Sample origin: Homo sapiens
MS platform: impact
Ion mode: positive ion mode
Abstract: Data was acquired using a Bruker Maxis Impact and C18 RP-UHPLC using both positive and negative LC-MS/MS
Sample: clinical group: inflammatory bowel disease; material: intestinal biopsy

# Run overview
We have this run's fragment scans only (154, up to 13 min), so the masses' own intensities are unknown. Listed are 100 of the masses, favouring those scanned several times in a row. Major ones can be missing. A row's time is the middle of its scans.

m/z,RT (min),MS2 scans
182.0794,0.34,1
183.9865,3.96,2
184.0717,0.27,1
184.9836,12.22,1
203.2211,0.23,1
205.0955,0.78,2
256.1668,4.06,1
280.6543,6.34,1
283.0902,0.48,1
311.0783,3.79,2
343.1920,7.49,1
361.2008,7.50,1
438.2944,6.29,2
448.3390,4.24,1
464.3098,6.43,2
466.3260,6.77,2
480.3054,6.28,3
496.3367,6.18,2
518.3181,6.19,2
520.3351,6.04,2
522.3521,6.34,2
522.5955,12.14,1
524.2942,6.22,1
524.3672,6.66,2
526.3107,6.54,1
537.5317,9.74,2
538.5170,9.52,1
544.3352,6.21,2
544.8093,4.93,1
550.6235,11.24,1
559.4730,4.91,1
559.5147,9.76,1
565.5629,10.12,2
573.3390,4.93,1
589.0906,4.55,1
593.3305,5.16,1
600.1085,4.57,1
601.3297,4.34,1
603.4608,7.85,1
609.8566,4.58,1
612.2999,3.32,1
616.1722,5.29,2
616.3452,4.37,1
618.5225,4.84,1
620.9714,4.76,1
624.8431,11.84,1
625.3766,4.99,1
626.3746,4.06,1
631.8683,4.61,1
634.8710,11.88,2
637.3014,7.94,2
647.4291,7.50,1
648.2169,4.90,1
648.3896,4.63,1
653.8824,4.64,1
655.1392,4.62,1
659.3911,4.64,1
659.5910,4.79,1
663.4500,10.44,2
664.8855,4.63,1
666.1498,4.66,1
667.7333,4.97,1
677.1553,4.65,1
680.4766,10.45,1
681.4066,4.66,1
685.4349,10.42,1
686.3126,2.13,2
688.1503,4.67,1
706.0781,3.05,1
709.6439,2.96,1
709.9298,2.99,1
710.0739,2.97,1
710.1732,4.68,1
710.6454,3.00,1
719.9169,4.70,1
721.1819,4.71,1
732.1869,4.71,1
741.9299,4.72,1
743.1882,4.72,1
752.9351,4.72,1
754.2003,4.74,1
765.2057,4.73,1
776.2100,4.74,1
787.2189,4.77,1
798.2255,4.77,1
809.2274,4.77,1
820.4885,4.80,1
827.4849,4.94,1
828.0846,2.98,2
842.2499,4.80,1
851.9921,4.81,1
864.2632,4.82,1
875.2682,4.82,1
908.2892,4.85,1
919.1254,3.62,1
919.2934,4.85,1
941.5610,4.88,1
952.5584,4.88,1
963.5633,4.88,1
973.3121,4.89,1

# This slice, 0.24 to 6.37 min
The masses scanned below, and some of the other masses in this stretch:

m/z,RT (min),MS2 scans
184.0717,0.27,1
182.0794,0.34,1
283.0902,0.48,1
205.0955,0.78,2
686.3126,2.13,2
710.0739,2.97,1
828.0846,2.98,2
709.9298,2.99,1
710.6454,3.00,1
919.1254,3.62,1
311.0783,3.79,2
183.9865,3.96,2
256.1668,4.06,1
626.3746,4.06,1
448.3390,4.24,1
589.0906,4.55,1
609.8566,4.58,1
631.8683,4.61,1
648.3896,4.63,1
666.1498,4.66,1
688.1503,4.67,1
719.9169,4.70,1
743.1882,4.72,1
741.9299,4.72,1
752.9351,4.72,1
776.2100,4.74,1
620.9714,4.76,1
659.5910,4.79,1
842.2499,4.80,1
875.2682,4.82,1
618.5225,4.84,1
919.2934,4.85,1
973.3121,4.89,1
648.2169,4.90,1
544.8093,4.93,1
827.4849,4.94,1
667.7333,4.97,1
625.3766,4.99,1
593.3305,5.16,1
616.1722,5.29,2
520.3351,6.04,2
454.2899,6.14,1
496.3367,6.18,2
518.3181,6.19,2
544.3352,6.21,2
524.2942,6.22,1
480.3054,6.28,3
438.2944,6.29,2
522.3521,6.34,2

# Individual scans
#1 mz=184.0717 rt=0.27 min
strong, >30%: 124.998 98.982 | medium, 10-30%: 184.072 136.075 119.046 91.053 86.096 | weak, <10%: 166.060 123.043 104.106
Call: Level 3: C5H14NO4P | [M+H]+ | Phosphocholine or isomer | C[N+](C)(C)CCOP(=O)([O-])O.
Assigned peaks:
- 86.096 C5H12N+ (loss of H3PO4)
- 98.982 H4O4P+ (loss of C5H11N)
- 104.106 C5H14NO+ (loss of HPO3)
- 124.998 C2H6O4P+ (loss of C3H9N)
- 166.060 C5H13NO3P+ (loss of H2O)
- 184.072 C5H15NO4P+ precursor

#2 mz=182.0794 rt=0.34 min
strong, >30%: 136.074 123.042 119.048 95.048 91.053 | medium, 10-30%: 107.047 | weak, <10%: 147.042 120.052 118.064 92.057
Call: Neutral formula C9H11NO3 ([M+H]+); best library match Tyrosine, SMILES NC(Cc1ccc(O)cc1)C(=O)O. Belongs to Organic acids and derivatives > Carboxylic acids and derivatives.
Assigned peaks:
- 91.053 C7H7+ benzyl/tropylium
- 95.048 C6H7O+ (loss of C3H5NO2)
- 107.047 C7H7O+ hydroxybenzyl
- 118.064 C8H8N+ (loss of CH2O2 + H2O)
- 119.048 C8H7O+ (loss of CH5NO2)
- 123.042 C7H7O2+ (loss of C2H5NO)
- 136.074 C8H10NO+ tyrosine immonium
- 147.042 C9H7O2+ (loss of H2O + NH3)

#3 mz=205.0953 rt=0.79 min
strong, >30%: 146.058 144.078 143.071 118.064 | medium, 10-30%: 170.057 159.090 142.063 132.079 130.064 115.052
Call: Neutral formula C11H12N2O2 ([M+H]+); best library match Tryptophan, SMILES OC(=O)C(N)Cc1c[nH]c2ccccc12.
Assigned peaks:
- 115.052 C9H7+ (loss of C2H6N2O2)
- 118.064 C8H8N+ (loss of C3H5NO2)
- 130.064 C9H8N+ indolylmethyl (quinolinium)
- 132.079 C9H10N+ (loss of C2H3NO2)
- 142.063 C10H8N+ (loss of CH5NO2)
- 143.071 C10H9N+•
- 144.078 C10H10N+ (loss of CH3NO2)
- 146.058 C9H8NO+ (loss of C2H5NO)
- 159.090 C10H11N2+ tryptophan immonium
- 170.057 C11H8NO+ (loss of H2O + NH3)

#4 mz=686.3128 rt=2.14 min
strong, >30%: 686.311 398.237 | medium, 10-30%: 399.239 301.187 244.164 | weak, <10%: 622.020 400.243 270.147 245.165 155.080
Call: Ion C29H48N7O10S+, likely [M+H]+ of C29H47N7O10S; structure open. (p = 0.94). Likely class: Polypeptides.
Assigned peaks:
- 155.080 C7H11N2O2+
- 270.147 C10H20N7S+
- 301.187 C18H25N2O2+
- 398.237 C15H36N5O5S+
- 686.311 C29H48N7O10S+ precursor
Candidates for C29H47N7O10S [M+H]+, with the chance of each:
- CSCCC(NC(C)=O)C(=O)NC(CC(=O)O)C(=O)N1CCCC1C(=O)NCC(=O)N1CCCC1C(=O)NC(CCCCN)C(=O)O (in silico), p=21%
- other, p=79%

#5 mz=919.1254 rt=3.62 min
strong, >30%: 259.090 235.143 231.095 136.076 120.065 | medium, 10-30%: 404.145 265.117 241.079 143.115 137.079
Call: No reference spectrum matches. Formula: undetermined. Low-mass fragments fit 120.065 C4H10NO3+.

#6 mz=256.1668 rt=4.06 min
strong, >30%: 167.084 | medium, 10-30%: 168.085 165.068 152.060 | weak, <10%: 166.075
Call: Ion formula C17H22NO+; adduct and structure open. (p = 1.00). Likely class: Benzene and substituted derivatives.
Assigned peaks:
- 152.060 C12H8+•
- 167.084 C13H11+ (loss of C4H11NO)

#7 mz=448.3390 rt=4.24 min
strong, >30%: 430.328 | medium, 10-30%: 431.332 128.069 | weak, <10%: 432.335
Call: Ion formula C27H46NO4+; adduct and structure open. (p = 1.00). Likely class: Steroids and steroid derivatives.
Assigned peaks:
- 128.069 C6H10NO2+
- 430.328 C27H44NO3+ (loss of H2O)

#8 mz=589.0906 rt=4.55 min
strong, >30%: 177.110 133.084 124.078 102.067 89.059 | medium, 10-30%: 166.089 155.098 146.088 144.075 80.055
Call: Formula only (level 4): ion C24H17ClF3N8O5+; adduct uncertain.
Assigned peaks:
- 144.075 C5H10N3O2+

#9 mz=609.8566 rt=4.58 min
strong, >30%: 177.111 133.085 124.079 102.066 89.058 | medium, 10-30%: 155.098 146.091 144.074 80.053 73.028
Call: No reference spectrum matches. Formula: undetermined. Low-mass fragments fit 89.058 C4H9O2+, 73.028 C3H5O2+.

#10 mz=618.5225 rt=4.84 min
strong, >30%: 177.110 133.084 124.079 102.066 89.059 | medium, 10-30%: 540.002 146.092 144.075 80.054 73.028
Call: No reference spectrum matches. Formula: undetermined. Low-mass fragments fit 144.075 C5H10N3O2+, 89.059 C4H9O2+, 73.028 C3H5O2+.

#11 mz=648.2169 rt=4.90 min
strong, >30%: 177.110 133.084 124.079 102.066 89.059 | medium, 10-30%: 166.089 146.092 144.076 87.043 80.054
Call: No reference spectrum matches. Formula: undetermined. Low-mass fragments fit 89.059 C4H9O2+, 87.043 C4H7O2+.

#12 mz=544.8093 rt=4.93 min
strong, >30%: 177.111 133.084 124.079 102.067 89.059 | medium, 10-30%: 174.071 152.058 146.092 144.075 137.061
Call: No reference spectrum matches. Formula: undetermined. Low-mass fragments fit 144.075 C5H10N3O2+.

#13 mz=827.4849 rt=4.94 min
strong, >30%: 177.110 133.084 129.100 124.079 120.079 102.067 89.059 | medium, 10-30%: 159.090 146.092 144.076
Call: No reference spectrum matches. Formula: undetermined. Low-mass fragments fit 159.090 C10H11N2+, 89.059 C4H9O2+.

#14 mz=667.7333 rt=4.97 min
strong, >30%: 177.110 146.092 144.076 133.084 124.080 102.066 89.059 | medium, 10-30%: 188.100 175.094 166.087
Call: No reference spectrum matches. Formula: undetermined. Low-mass fragments fit 89.059 C4H9O2+.

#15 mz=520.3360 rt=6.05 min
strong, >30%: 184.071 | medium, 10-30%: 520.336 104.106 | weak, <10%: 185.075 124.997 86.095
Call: [M+H]+ of LPC 18:2, C26H50NO7P (rule-based lipid annotation). The chain is known only by its carbons and double bonds.
Assigned peaks:
- 86.095 C5H12N+
- 104.106 C5H14NO+
- 184.071 C5H15NO4P+
- 520.336 C26H51NO7P+ precursor

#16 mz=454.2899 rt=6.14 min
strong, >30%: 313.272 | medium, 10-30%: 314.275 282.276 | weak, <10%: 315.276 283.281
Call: LPE 16:0, C21H44NO7P, [M+H]+; lysophosphatidylethanolamine by its class-specific fragments.
Assigned peaks:
- 282.276 C18H36NO+ (loss of C3H9O6P)

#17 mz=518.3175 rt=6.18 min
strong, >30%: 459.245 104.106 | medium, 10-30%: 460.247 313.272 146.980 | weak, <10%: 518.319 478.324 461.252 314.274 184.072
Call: [M+Na]+ of LPC 16:0, C24H50NO7P. (p = 0.96).
Assigned peaks:
- 104.106 C5H14NO+
- 146.980 C2H5NaO4P+
- 459.245 C21H41NaO7P+ (loss of C3H9N)
- 478.324 C24H49NO6P+ (loss of HNaO)
- 518.319 C24H50NNaO7P+ precursor

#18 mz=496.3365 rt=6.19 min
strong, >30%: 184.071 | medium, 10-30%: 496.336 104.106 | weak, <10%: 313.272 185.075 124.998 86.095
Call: Appears at about the same time as scan 17, and the two masses fit one molecule, C24H50NO7P, as [M+Na]+ there and [M+H]+ here. Lipid: LPC 16:0 (C24H50NO7P, [M+H]+). Branching and the place of the chain on the backbone are not determined.
Assigned peaks:
- 86.095 C5H12N+
- 104.106 C5H14NO+
- 124.998 C2H6O4P+
- 184.071 C5H15NO4P+
- 496.336 C24H51NO7P+ precursor

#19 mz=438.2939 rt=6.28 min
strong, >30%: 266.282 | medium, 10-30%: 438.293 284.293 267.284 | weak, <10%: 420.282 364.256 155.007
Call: LPE O-16:1, C21H44NO6P, [M+H]+ (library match).
Assigned peaks:
- 266.282 C18H36N+ (loss of C3H9O6P)
- 284.293 C18H38NO+ (loss of C3H7O5P)
- 364.256 C18H39NO4P+ (loss of C3H6O2)
- 420.282 C21H43NO5P+ (loss of H2O)
- 438.293 C21H45NO6P+ precursor

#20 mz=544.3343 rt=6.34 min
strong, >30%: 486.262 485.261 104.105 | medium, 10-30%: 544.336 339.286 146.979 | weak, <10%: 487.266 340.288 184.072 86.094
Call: Ion formula C26H52NNaO7P+; adduct and structure open.

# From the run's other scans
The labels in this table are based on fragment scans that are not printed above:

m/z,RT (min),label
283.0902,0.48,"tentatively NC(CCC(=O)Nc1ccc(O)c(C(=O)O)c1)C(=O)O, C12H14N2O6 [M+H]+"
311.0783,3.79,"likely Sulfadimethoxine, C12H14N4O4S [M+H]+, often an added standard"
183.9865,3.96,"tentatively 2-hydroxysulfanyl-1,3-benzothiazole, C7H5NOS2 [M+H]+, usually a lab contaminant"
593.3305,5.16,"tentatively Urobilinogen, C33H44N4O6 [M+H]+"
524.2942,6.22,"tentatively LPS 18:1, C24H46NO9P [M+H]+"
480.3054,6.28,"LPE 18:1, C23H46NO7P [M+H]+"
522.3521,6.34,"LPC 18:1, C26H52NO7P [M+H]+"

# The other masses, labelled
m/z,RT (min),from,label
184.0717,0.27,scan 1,"tentatively Phosphocholine or an isomer, C5H14NO4P [M+H]+"
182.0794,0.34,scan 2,"putatively Tyrosine, C9H11NO3 [M+H]+"
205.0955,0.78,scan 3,"putatively Tryptophan, C11H12N2O2 [M+H]+"
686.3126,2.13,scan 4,probably C29H47N7O10S [M+H]+
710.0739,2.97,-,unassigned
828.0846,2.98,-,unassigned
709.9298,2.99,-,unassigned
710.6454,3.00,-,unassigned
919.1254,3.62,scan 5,unassigned
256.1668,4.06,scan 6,C17H22NO+
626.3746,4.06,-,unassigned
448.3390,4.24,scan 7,C27H46NO4+
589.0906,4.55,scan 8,C24H17ClF3N8O5+
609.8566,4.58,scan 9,unassigned
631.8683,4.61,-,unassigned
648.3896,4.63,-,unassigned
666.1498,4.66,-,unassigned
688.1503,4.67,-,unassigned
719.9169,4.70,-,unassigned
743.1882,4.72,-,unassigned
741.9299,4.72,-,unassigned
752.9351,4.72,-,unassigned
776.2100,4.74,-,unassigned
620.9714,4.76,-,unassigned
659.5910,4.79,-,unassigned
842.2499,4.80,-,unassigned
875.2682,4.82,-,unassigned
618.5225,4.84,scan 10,unassigned
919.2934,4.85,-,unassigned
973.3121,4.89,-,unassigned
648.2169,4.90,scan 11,unassigned
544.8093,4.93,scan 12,unassigned
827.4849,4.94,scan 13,unassigned
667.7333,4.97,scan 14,unassigned
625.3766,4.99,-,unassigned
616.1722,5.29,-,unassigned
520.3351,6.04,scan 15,"LPC 18:2, C26H50NO7P [M+H]+"
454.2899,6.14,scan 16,"LPE 16:0, C21H44NO7P [M+H]+"
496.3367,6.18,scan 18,"LPC 16:0, C24H50NO7P [M+H]+"
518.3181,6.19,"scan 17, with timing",probably [M+Na]+ of the molecule that gives 496.3367 (LPC 16:0)
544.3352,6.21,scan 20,probably C26H52NNaO7P+
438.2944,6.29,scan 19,"putatively LPE O-16:1, C21H44NO6P [M+H]+"

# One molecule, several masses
- At 6.18 min, 2 masses probably come from one molecule, LPC 16:0 (C24H50NO7P): 496.3367 [M+H]+ and 518.3181 [M+Na]+.